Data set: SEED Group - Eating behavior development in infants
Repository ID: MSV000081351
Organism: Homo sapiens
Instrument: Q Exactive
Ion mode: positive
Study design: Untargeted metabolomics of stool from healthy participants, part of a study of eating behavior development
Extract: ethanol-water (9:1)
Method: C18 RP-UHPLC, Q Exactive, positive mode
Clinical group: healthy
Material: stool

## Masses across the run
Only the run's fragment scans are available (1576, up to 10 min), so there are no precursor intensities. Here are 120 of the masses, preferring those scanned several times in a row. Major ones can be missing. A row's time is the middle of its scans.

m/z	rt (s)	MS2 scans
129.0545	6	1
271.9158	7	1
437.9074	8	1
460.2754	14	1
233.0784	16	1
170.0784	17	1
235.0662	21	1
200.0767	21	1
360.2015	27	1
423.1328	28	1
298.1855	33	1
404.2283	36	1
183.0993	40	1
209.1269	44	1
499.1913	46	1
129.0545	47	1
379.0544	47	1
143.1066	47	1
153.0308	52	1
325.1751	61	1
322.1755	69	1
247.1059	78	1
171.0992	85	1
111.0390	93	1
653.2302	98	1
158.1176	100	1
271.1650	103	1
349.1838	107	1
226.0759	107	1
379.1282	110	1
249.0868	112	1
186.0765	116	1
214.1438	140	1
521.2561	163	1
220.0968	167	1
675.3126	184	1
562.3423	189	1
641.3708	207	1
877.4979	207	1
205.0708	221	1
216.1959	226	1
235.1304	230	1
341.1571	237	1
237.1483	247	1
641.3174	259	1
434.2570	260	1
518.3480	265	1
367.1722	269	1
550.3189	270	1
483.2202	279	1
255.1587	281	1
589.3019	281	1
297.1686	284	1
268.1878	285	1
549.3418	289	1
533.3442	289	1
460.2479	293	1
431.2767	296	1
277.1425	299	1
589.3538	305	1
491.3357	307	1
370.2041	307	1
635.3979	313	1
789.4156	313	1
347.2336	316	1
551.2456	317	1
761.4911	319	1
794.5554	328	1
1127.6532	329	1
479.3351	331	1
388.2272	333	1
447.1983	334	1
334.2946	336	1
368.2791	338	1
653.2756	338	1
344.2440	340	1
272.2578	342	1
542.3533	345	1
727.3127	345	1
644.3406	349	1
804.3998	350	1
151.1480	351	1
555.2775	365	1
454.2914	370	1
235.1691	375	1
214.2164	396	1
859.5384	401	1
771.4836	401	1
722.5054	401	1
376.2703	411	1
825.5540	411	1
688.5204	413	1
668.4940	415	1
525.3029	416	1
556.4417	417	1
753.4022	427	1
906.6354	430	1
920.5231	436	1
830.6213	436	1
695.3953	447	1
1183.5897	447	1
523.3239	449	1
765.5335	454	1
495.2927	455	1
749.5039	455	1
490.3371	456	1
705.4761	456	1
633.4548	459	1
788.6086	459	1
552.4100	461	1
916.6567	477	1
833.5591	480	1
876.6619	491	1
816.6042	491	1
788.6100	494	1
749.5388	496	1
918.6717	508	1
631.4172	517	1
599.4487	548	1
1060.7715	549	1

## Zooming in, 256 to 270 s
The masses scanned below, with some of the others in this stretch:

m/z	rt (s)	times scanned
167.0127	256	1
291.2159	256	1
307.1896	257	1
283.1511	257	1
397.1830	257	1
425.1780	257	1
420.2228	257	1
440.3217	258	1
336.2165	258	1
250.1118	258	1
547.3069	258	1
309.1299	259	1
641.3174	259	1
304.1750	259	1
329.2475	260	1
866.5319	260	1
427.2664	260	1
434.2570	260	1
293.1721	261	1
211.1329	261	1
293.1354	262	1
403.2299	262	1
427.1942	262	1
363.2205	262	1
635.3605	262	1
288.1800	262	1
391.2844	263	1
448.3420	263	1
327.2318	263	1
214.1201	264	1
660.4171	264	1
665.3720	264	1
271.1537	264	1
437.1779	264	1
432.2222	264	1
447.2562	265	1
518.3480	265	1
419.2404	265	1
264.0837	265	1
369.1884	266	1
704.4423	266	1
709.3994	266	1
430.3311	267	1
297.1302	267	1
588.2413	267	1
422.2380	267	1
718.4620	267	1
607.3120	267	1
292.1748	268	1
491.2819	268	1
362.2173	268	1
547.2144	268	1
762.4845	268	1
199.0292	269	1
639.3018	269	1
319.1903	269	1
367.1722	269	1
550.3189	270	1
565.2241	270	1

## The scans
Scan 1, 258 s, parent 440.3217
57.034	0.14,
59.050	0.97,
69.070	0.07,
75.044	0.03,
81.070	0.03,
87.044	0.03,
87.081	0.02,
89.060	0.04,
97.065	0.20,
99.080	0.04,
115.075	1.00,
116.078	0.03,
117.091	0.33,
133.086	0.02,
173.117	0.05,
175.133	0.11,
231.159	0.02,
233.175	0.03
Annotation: C21H46NO8+; most likely C21H42O8 as [M+NH4]+. No structure assigned. Class: Organooxygen compounds.
Peaks: 175.133 C9H19O3+ | 173.117 C9H17O3+ | 117.091 C6H13O2+ | 115.075 C6H11O2+ | 97.065 C6H9O+ | 69.070 C5H9+ | 59.050 C3H7O+ | 57.034 C3H5O+
Ranked candidates for C21H42O8 [M+NH4]+: CC(O)COC(C)COC(C)COC(C)COC(C)COC(C)COCC1CO1 (in silico), p=0.10 | CC(=O)COC(C)COC(C)COC(C)COC(C)COC(C)COC(C)CO (in silico), p=0.03 | none of these, p=0.87

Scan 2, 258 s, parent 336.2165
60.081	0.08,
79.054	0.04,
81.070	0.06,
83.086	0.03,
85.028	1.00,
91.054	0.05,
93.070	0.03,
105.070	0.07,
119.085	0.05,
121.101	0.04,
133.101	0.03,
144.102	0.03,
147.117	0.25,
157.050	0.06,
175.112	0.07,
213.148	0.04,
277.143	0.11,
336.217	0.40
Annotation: Ion formula C19H30NO4+; adduct and structure open. Class: Fatty Acyls.
Peaks: 336.217 precursor | 277.143 C16H21O4+ (C3H9N lost) | 213.148 C12H21O3+ | 175.112 C12H15O+ | 157.050 C7H9O4+ | 147.117 C11H15+ | 121.101 C9H13+ | 119.085 C9H11+ | 105.070 C8H9+ | 91.054 C7H7+ | 85.028 C4H5O2+ | 81.070 C6H9+ | 60.081 C3H10N+

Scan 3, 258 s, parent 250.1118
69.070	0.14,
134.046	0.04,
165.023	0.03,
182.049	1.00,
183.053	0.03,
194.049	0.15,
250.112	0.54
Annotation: Tentatively N-(3-methylbut-2-enyl)-2-methylsulfanyl-7H-purin-6-amine, CSc1nc(NCC=C(C)C)c2[nH]cnc2n1 (C11H15N5S, [M+H]+).
Peaks: 250.112 precursor | 194.049 C7H8N5S+ (C4H8 lost) | 182.049 C6H8N5S+ (C5H8 lost) | 69.070 C5H9+
Ranked candidates for C11H15N5S [M+H]+: N-(3-methylbut-2-enyl)-2-methylsulfanyl-7H-purin-6-amine, CSc1nc(NCC=C(C)C)c2[nH]cnc2n1, p=0.62 | none of these, p=0.38

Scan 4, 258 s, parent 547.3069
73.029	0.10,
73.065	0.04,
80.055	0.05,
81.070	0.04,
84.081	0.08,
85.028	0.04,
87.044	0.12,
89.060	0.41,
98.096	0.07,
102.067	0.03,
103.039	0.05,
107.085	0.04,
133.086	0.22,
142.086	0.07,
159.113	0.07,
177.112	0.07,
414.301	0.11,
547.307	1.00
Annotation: Low-mass fragments fit 159.113 C7H15N2O2+, 107.085 C8H11+, 103.039 C4H7O3+, 98.096 C6H12N+, 89.060 C4H9O2+, 87.044 C4H7O2+, 85.028 C4H5O2+, 84.081 C5H10N+, 81.070 C6H9+, 73.065 C4H9O+, 73.029 C3H5O2+. Possible markers: 89.060 (polyethylene glycol unit), 84.081 (lysine or pipecolate immonium). Formula: undetermined. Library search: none.

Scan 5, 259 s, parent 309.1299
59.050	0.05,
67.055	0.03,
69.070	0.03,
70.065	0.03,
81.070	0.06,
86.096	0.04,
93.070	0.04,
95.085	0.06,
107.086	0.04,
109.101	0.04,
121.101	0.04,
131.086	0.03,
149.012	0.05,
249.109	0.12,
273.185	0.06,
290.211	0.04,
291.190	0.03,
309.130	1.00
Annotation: Mass differences fit C2H4O2 to 249.109. Low-mass fragments fit 131.086 C10H11+, 121.101 C9H13+, 109.101 C8H13+, 107.086 C8H11+, 95.085 C7H11+, 93.070 C7H9+, 86.096 C5H12N+, 81.070 C6H9+, 70.065 C4H8N+, 69.070 C5H9+, 67.055 C5H7+, 59.050 C3H7O+. Possible markers: 86.096 (leucine or isoleucine immonium), 70.065 (proline immonium). Formula: undetermined. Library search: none.

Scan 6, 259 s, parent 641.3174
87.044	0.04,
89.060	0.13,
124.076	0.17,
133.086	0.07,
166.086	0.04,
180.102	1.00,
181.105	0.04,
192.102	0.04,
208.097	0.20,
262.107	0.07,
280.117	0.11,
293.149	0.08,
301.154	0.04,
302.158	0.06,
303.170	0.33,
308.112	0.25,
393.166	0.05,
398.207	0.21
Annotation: Ion formula probably C33H45N4O9+. Another ion of the same compound would help confirm this.
Peaks: 398.207 C22H28N3O4+ | 393.166 C19H25N2O7+ | 308.112 C15H18NO6+ | 303.170 C17H23N2O3+ | 301.154 C17H21N2O3+ | 293.149 C15H21N2O4+ | 280.117 C14H18NO5+ | 262.107 C14H16NO4+ | 208.097 C11H14NO3+ | 192.102 C11H14NO2+ | 180.102 C10H14NO2+ | 124.076 C7H10NO+ | 87.044 C4H7O2+

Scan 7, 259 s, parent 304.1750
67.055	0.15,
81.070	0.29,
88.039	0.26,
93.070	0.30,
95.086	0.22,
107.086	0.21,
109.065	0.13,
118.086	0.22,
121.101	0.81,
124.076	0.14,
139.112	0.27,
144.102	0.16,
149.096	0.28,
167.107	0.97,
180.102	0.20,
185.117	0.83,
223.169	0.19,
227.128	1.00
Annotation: Ion formula C14H26NO6+; adduct and structure open.
Peaks: 227.128 C12H19O4+ (C2H7NO2 lost) | 185.117 C10H17O3+ | 167.107 C10H15O2+ | 149.096 C10H13O+ | 139.112 C9H15O+ | 121.101 C9H13+ | 109.065 C7H9O+ | 107.086 C8H11+ | 95.086 C7H11+ | 93.070 C7H9+ | 81.070 C6H9+ | 67.055 C5H7+

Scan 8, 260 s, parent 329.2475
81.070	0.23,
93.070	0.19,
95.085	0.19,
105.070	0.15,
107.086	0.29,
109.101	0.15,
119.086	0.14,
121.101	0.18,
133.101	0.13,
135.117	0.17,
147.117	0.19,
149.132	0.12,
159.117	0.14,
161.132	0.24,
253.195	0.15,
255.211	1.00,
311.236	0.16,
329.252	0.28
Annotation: Ion formula C22H33O2+; adduct and structure open. Class: Steroids and steroid derivatives.
Peaks: 311.236 C22H31O+ (H2O lost) | 255.211 C19H27+ (C3H6O2 lost) | 253.195 C19H25+ (C3H8O2 lost) | 161.132 C12H17+ | 159.117 C12H15+ | 149.132 C11H17+ | 147.117 C11H15+ | 135.117 C10H15+ | 121.101 C9H13+ | 119.086 C9H11+ | 109.101 C8H13+ | 107.086 C8H11+ | 105.070 C8H9+ | 95.085 C7H11+ | 93.070 C7H9+ | 81.070 C6H9+

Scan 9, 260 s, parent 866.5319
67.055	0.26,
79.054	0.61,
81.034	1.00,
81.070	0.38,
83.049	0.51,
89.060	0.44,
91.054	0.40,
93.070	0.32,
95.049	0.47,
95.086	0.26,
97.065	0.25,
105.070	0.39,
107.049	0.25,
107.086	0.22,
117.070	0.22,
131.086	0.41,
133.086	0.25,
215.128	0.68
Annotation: C39H80NO19+; most likely C39H76O19 as [M+NH4]+. No structure assigned. A better scan would help confirm this.
Peaks: 215.128 C11H19O4+ | 131.086 C10H11+ | 117.070 C9H9+ | 107.086 C8H11+ | 107.049 C7H7O+ | 105.070 C8H9+ | 97.065 C6H9O+ | 95.086 C7H11+ | 95.049 C6H7O+ | 93.070 C7H9+ | 91.054 C7H7+ | 89.060 C4H9O2+ | 83.049 C5H7O+ | 81.070 C6H9+ | 81.034 C5H5O+ | 79.054 C6H7+ | 67.055 C5H7+
Ranked candidates for C39H76O19 [M+NH4]+: O=C(O)CCCCCCCC(=O)OCCOCCOCCOCCOCCOCCOCCOCCOCCOCCOCCOCCOCCOCCOCCO (in silico), p=0.17 | none of these, p=0.83

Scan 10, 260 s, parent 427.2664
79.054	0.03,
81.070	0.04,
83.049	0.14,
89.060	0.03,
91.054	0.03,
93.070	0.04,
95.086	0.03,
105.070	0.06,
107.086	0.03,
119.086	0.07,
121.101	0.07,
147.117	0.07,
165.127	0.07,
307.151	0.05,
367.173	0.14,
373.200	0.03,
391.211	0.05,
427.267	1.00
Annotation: Low-mass fragments fit 165.127 C11H17O+, 147.117 C11H15+, 121.101 C9H13+, 119.086 C9H11+, 107.086 C8H11+, 105.070 C8H9+, 95.086 C7H11+, 93.070 C7H9+, 91.054 C7H7+, 89.060 C4H9O2+, 83.049 C5H7O+, 81.070 C6H9+, 79.054 C6H7+. Possible markers: 91.054 (benzyl or tropylium), 89.060 (polyethylene glycol unit). Formula: undetermined. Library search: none.

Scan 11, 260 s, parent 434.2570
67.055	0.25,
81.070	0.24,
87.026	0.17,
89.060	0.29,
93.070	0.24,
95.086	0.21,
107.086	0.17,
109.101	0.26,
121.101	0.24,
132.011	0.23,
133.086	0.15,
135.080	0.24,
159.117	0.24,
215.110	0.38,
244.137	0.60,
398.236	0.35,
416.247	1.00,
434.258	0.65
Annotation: C21H40NO6S+; most likely C21H39NO6S as [M+H]+. No structure assigned.
Peaks: 434.258 precursor | 416.247 C21H38NO5S+ (H2O lost) | 398.236 C21H36NO4S+ (2 H2O lost) | 244.137 C12H22NO2S+ | 215.110 C11H19O2S+ | 159.117 C12H15+ | 135.080 C9H11O+ | 132.011 C4H6NO2S+ | 121.101 C9H13+ | 109.101 C8H13+ | 107.086 C8H11+ | 95.086 C7H11+ | 93.070 C7H9+ | 87.026 C4H7S+ | 81.070 C6H9+ | 67.055 C5H7+

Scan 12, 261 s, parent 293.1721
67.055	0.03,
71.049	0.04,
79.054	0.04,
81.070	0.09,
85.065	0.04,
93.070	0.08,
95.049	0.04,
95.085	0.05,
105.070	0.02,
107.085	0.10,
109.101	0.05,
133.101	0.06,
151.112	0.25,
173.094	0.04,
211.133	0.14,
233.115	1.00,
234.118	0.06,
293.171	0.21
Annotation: C15H26NaO4+; most likely C15H26O4 as [M+Na]+. No structure assigned.
Peaks: 293.171 precursor | 233.115 C12H18NaO3+ (C3H8O lost) | 211.133 C12H19O3+ (C3H7NaO lost) | 173.094 C10H14NaO+ | 151.112 C10H15O+ | 109.101 C8H13+ | 107.085 C8H11+ | 95.085 C7H11+ | 93.070 C7H9+ | 85.065 C5H9O+ | 81.070 C6H9+ | 71.049 C4H7O+

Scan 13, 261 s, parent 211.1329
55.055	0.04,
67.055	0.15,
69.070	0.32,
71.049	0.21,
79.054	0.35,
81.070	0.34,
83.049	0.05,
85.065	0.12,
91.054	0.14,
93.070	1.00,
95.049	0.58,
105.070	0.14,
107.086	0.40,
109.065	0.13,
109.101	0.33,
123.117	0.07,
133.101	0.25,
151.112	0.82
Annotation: C12H19O3+; most likely C12H18O3 as [M+H]+. No structure assigned.
Peaks: 151.112 C10H15O+ (C2H4O2 lost) | 123.117 C9H15+ (C3H4O3 lost) | 109.101 C8H13+ | 109.065 C7H9O+ | 107.086 C8H11+ | 105.070 C8H9+ | 95.049 C6H7O+ | 93.070 C7H9+ | 91.054 C7H7+ | 85.065 C5H9O+ | 83.049 C5H7O+ | 81.070 C6H9+ | 79.054 C6H7+ | 71.049 C4H7O+ | 69.070 C5H9+ | 67.055 C5H7+ | 55.055 C4H7+

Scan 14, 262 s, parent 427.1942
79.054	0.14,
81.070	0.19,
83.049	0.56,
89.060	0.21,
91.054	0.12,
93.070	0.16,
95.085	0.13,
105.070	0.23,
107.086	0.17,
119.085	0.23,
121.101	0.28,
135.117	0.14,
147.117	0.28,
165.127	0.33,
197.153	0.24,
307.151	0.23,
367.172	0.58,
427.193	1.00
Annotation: C19H32NaO9+; most likely C19H32O9 as [M+Na]+. No structure assigned. Class: Carboxylic acids and derivatives.
Peaks: 427.193 precursor | 367.172 C17H28NaO7+ (C2H4O2 lost) | 307.151 C15H24NaO5+ | 197.153 C12H21O2+ | 165.127 C11H17O+ | 147.117 C11H15+ | 135.117 C10H15+ | 121.101 C9H13+ | 119.085 C9H11+ | 107.086 C8H11+ | 105.070 C8H9+ | 95.085 C7H11+ | 93.070 C7H9+ | 91.054 C7H7+ | 89.060 C4H9O2+ | 83.049 C5H7O+ | 81.070 C6H9+ | 79.054 C6H7+

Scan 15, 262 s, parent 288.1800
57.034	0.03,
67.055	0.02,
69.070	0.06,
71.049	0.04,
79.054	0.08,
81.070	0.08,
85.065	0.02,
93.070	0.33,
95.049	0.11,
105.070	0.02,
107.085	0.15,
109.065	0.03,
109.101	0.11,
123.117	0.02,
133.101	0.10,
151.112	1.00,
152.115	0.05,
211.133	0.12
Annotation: C14H26NO5+; most likely C14H22O5 as [M+NH4]+. No structure assigned.
Peaks: 211.133 C12H19O3+ (C2H7NO2 lost) | 151.112 C10H15O+ | 109.101 C8H13+ | 107.085 C8H11+ | 95.049 C6H7O+ | 93.070 C7H9+ | 81.070 C6H9+ | 79.054 C6H7+ | 71.049 C4H7O+ | 69.070 C5H9+

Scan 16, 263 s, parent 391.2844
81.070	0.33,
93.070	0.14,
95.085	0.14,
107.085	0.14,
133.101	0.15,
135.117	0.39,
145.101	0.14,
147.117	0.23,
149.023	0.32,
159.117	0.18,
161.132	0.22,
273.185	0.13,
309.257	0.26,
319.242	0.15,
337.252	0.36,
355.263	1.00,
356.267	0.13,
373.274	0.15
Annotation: C24H39O4+; most likely C24H38O4 as [M+H]+. No structure assigned.
Peaks: 373.274 C24H37O3+ (H2O lost) | 355.263 C24H35O2+ (2 H2O lost) | 337.252 C24H33O+ (3 H2O lost) | 319.242 C24H31+ | 309.257 C23H33+ | 273.185 C18H25O2+ | 161.132 C12H17+ | 159.117 C12H15+ | 149.023 C8H5O3+ | 147.117 C11H15+ | 145.101 C11H13+ | 135.117 C10H15+ | 107.085 C8H11+ | 95.085 C7H11+ | 93.070 C7H9+ | 81.070 C6H9+
Ranked candidates for C24H38O4 [M+H]+: 3beta,6beta-Dihydroxychol-4-en-24-oic Acid, CC(CCC(=O)O)C1CCC2C3CC(O)C4=CC(O)CCC4(C)C3CCC12C, p=0.06 | 3beta,7beta-Dihydroxychol-5-en-24-oic Acid, CC(CCC(=O)O)C1CCC2C3C(O)C=C4CC(O)CCC4(C)C3CCC12C, p=0.06 | none of these, p=0.88

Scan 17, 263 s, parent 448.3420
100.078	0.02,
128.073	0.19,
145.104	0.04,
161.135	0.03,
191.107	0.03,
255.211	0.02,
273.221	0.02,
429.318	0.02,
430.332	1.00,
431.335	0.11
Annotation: Ion formula C27H46NO4+; adduct and structure open. A better scan would help confirm this.
Peaks: 430.332 C27H44NO3+ (H2O lost)

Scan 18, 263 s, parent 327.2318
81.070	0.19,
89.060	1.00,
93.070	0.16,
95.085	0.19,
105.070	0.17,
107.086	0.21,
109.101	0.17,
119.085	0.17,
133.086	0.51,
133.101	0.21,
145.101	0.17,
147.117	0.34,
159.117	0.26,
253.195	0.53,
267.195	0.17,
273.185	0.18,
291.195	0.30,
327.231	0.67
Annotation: Ion formula probably C22H31O2+.
Peaks: 327.231 precursor | 273.185 C18H25O2+ (C4H6 lost) | 253.195 C19H25+ (C3H6O2 lost) | 159.117 C12H15+ | 147.117 C11H15+ | 145.101 C11H13+ | 119.085 C9H11+ | 109.101 C8H13+ | 107.086 C8H11+ | 105.070 C8H9+ | 95.085 C7H11+ | 93.070 C7H9+ | 81.070 C6H9+

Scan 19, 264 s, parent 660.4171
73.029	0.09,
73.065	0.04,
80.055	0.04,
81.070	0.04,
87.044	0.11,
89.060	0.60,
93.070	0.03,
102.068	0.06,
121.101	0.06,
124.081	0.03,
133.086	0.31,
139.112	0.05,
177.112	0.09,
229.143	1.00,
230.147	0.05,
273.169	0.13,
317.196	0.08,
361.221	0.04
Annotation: C30H62NO14+; most likely C30H58O14 as [M+NH4]+. No structure assigned.
Peaks: 317.196 C16H29O6+ | 273.169 C14H25O5+ | 229.143 C12H21O4+ | 177.112 C8H17O4+ | 139.112 C9H15O+ | 121.101 C9H13+ | 89.060 C4H9O2+ | 87.044 C4H7O2+ | 73.029 C3H5O2+
Ranked candidates for C30H58O14 [M+NH4]+: O=C(CCCCCCCCC(=O)OCCOCCOCCOCCOCCO)OCCOCCOCCOCCOCCO (in silico), p=0.11 | O=C(O)CCCCCCCCC(=O)OCCOCCOCCOCCOCCOCCOCCOCCOCCOCCO (in silico), p=0.05 | none of these, p=0.84

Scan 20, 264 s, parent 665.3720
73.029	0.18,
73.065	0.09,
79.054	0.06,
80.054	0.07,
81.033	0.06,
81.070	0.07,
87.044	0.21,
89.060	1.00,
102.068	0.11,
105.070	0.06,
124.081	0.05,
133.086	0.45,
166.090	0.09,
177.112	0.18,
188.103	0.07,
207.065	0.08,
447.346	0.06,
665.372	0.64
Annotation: Appears at about the same time as scan 19, and the two masses fit one molecule, C30H58O14, as [M+NH4]+ there and [M+Na]+ here. So this ion is probably C30H58NaO14+.
Peaks: 665.372 precursor | 207.065 C11H11O4+ | 177.112 C8H17O4+ | 105.070 C8H9+ | 89.060 C4H9O2+ | 87.044 C4H7O2+ | 81.070 C6H9+ | 81.033 C5H5O+ | 79.054 C6H7+ | 73.065 C4H9O+ | 73.029 C3H5O2+

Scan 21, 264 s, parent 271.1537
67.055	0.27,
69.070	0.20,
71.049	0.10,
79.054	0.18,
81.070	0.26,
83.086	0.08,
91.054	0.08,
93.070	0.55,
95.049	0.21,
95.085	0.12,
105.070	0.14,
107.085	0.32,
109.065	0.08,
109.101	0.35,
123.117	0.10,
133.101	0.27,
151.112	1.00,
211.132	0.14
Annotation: Elutes with scan 15, and together they fit one molecule, C14H22O5, as [M+NH4]+ there and [M+H]+ here. That would make the ion C14H23O5+.
Peaks: 211.132 C12H19O3+ (C2H4O2 lost) | 151.112 C10H15O+ | 123.117 C9H15+ | 109.101 C8H13+ | 109.065 C7H9O+ | 107.085 C8H11+ | 105.070 C8H9+ | 95.085 C7H11+ | 95.049 C6H7O+ | 93.070 C7H9+ | 91.054 C7H7+ | 83.086 C6H11+ | 81.070 C6H9+ | 79.054 C6H7+ | 71.049 C4H7O+ | 69.070 C5H9+ | 67.055 C5H7+

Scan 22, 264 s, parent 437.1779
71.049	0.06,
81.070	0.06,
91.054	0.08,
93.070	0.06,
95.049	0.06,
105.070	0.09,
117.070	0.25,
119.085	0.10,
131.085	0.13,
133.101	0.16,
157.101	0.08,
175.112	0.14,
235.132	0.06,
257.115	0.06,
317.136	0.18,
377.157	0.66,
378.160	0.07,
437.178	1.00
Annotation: C20H30NaO9+; most likely C20H30O9 as [M+Na]+. No structure assigned.
Peaks: 437.178 precursor | 377.157 C18H26NaO7+ (C2H4O2 lost) | 317.136 C16H22NaO5+ | 257.115 C14H18NaO3+ | 235.132 C14H19O3+ | 175.112 C12H15O+ | 157.101 C12H13+ | 131.085 C10H11+ | 119.085 C9H11+ | 117.070 C9H9+ | 105.070 C8H9+ | 95.049 C6H7O+ | 93.070 C7H9+ | 91.054 C7H7+ | 81.070 C6H9+ | 71.049 C4H7O+

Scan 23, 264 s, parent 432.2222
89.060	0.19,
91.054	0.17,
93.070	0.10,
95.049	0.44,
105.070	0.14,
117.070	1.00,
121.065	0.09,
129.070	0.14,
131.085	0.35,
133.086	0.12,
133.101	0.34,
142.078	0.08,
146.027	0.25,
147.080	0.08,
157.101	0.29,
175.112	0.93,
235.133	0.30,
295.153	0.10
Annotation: Comes out with scan 22, and together they fit one molecule, C20H30O9, as [M+Na]+ there and [M+NH4]+ here. So this ion is probably C20H34NO9+.
Peaks: 295.153 C16H23O5+ | 235.133 C14H19O3+ | 175.112 C12H15O+ | 157.101 C12H13+ | 147.080 C10H11O+ | 131.085 C10H11+ | 129.070 C10H9+ | 121.065 C8H9O+ | 117.070 C9H9+ | 105.070 C8H9+ | 95.049 C6H7O+ | 93.070 C7H9+ | 91.054 C7H7+ | 89.060 C4H9O2+

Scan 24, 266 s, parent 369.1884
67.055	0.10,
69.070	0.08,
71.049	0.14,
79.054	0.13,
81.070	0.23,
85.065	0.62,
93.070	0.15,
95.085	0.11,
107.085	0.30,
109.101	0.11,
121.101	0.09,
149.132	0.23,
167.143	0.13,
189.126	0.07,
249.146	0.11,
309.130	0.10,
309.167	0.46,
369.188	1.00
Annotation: C17H30NaO7+; most likely C17H30O7 as [M+Na]+. No structure assigned.
Peaks: 369.188 precursor | 309.167 C15H26NaO5+ (C2H4O2 lost) | 309.130 C14H22NaO6+ (C3H8O lost) | 249.146 C13H22NaO3+ | 189.126 C11H18NaO+ | 167.143 C11H19O+ | 149.132 C11H17+ | 121.101 C9H13+ | 109.101 C8H13+ | 107.085 C8H11+ | 95.085 C7H11+ | 93.070 C7H9+ | 85.065 C5H9O+ | 81.070 C6H9+ | 79.054 C6H7+ | 71.049 C4H7O+ | 69.070 C5H9+ | 67.055 C5H7+

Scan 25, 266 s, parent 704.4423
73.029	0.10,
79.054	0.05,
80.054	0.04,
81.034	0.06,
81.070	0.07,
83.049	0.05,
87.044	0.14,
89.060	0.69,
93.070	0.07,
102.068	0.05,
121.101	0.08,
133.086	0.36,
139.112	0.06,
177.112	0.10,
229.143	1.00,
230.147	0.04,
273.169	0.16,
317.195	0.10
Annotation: C32H66NO15+; most likely C32H62O15 as [M+NH4]+. No structure assigned.
Peaks: 317.195 C16H29O6+ | 273.169 C14H25O5+ | 229.143 C12H21O4+ | 177.112 C8H17O4+ | 139.112 C9H15O+ | 121.101 C9H13+ | 93.070 C7H9+ | 89.060 C4H9O2+ | 87.044 C4H7O2+ | 83.049 C5H7O+ | 81.070 C6H9+ | 81.034 C5H5O+ | 79.054 C6H7+ | 73.029 C3H5O2+
Ranked candidates for C32H62O15 [M+NH4]+: O=C(O)CCCCCCCCC(=O)OCCOCCOCCOCCOCCOCCOCCOCCOCCOCCOCCO (in silico), p=0.11 | O=C(CCCCCCCCC(=O)OCCOCCOCCOCCOCCOCCO)OCCOCCOCCOCCOCCO (in silico), p=0.03 | none of these, p=0.86

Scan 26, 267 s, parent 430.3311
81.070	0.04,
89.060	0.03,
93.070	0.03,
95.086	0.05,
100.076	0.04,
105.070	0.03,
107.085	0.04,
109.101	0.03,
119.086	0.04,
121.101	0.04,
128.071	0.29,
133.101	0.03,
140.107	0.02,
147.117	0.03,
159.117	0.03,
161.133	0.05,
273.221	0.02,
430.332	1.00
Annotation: Ion formula C27H44NO3+; adduct and structure open.
Peaks: 430.332 precursor | 273.221 C19H29O+ | 161.133 C12H17+ | 159.117 C12H15+ | 147.117 C11H15+ | 140.107 C8H14NO+ | 128.071 C6H10NO2+ | 121.101 C9H13+ | 119.086 C9H11+ | 109.101 C8H13+ | 107.085 C8H11+ | 105.070 C8H9+ | 100.076 C5H10NO+ | 95.086 C7H11+ | 93.070 C7H9+ | 81.070 C6H9+

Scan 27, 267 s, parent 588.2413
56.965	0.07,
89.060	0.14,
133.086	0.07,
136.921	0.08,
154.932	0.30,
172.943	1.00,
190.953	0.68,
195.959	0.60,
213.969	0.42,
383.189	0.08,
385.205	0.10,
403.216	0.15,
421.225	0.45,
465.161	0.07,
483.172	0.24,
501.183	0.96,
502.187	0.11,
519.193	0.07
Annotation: Low-mass fragments fit 89.060 C4H9O2+. Formula: undetermined. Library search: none.

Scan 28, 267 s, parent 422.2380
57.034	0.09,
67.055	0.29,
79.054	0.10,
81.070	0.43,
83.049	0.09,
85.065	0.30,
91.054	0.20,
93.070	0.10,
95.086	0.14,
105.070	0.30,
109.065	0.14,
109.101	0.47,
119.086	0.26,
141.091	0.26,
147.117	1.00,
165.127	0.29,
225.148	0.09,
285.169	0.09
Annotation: C19H36NO9+; most likely C19H32O9 as [M+NH4]+. No structure assigned.
Peaks: 285.169 C15H25O5+ | 225.148 C13H21O3+ | 165.127 C11H17O+ | 147.117 C11H15+ | 141.091 C8H13O2+ | 119.086 C9H11+ | 109.101 C8H13+ | 109.065 C7H9O+ | 105.070 C8H9+ | 95.086 C7H11+ | 93.070 C7H9+ | 91.054 C7H7+ | 85.065 C5H9O+ | 83.049 C5H7O+ | 81.070 C6H9+ | 79.054 C6H7+ | 67.055 C5H7+ | 57.034 C3H5O+

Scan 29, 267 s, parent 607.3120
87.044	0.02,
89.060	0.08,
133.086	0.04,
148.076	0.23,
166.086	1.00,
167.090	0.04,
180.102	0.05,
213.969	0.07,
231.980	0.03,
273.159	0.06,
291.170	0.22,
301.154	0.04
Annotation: Ion formula C33H43N4O7+; adduct and structure open.
Peaks: 291.170 C16H23N2O3+ | 273.159 C16H21N2O2+ | 180.102 C10H14NO2+ | 166.086 C9H12NO2+ | 148.076 C9H10NO+

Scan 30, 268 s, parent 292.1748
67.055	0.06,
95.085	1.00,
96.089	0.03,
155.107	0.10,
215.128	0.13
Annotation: Ion formula C13H26NO6+; adduct and structure open. Class: Carboxylic acids and derivatives.
Peaks: 215.128 C11H19O4+ (C2H7NO2 lost) | 155.107 C9H15O2+ | 95.085 C7H11+ | 67.055 C5H7+

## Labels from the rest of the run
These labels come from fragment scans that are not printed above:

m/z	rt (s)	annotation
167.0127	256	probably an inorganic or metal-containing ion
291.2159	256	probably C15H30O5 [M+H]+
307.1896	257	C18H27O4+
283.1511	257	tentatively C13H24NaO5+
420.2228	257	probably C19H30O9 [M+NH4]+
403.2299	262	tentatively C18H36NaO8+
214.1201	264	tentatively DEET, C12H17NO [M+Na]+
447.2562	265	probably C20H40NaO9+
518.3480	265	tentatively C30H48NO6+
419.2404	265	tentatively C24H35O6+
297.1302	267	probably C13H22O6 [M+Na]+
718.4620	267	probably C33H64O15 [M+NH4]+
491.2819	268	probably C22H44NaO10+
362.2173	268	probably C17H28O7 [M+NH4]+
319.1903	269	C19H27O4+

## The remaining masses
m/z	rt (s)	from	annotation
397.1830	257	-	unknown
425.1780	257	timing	probably [M+Na]+ of the molecule that gives 420.2228 (C19H30O9)
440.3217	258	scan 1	probably C21H42O8 [M+NH4]+
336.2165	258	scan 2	C19H30NO4+
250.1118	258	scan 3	tentatively N-(3-methylbut-2-enyl)-2-methylsulfanyl-7H-purin-6-amine, C11H15N5S [M+H]+
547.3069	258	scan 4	unknown
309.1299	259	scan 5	unknown
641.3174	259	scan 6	tentatively C33H45N4O9+
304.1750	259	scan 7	C14H26NO6+
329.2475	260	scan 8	C22H33O2+
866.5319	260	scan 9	probably C39H76O19 [M+NH4]+
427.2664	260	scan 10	unknown
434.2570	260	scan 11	probably C21H39NO6S [M+H]+
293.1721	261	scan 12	probably C15H26O4 [M+Na]+
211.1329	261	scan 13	probably C12H18O3 [M+H]+
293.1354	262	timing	probably [M+Na]+ of the molecule that gives 271.1537 (C14H22O5)
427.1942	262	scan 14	probably C19H32O9 [M+Na]+
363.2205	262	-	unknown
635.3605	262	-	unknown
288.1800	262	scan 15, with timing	probably [M+NH4]+ of the molecule that gives 271.1537 (C14H22O5)
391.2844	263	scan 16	probably C24H38O4 [M+H]+
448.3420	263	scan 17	probably C27H46NO4+
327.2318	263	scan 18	tentatively C22H31O2+
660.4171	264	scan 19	probably C30H58O14 [M+NH4]+
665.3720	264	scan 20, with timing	probably [M+Na]+ of the molecule that gives 660.4171 (C30H58O14)
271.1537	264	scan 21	probably C14H22O5 [M+H]+
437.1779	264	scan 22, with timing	probably [M+Na]+ of the molecule that gives 432.2222 (C20H30O9)
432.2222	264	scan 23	probably C20H30O9 [M+NH4]+
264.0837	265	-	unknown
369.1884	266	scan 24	probably C17H30O7 [M+Na]+
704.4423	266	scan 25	probably C32H62O15 [M+NH4]+
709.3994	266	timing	probably [M+Na]+ of the molecule that gives 704.4423 (C32H62O15)
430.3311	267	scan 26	C27H44NO3+
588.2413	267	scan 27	unknown
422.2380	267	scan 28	probably C19H32O9 [M+NH4]+
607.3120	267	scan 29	C33H43N4O7+
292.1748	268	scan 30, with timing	probably [M+NH4]+ of the molecule that gives 297.1302 (C13H22O6)
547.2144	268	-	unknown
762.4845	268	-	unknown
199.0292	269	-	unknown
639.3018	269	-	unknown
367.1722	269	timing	probably [M+Na]+ of the molecule that gives 362.2173 (C17H28O7)
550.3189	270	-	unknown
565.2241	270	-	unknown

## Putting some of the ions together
- At 257 s, 2 masses probably come from one molecule, C19H30O9: 420.2228 [M+NH4]+ and 425.1780 [M+Na]+.
- At 264 s, 2 masses probably come from one molecule, C30H58O14: 660.4171 [M+NH4]+ and 665.3720 [M+Na]+.
- At 264 s, 3 masses probably come from one molecule, C14H22O5: 271.1537 [M+H]+, 293.1354 [M+Na]+ and 288.1800 [M+NH4]+.
- At 264 s, 2 masses probably come from one molecule, C20H30O9: 432.2222 [M+NH4]+ and 437.1779 [M+Na]+.
- At 266 s, 2 masses probably come from one molecule, C32H62O15: 704.4423 [M+NH4]+ and 709.3994 [M+Na]+.
- At 267 s, 2 masses probably come from one molecule, C13H22O6: 297.1302 [M+Na]+ and 292.1748 [M+NH4]+.
- At 268 s, 2 masses probably come from one molecule, C17H28O7: 362.2173 [M+NH4]+ and 367.1722 [M+Na]+.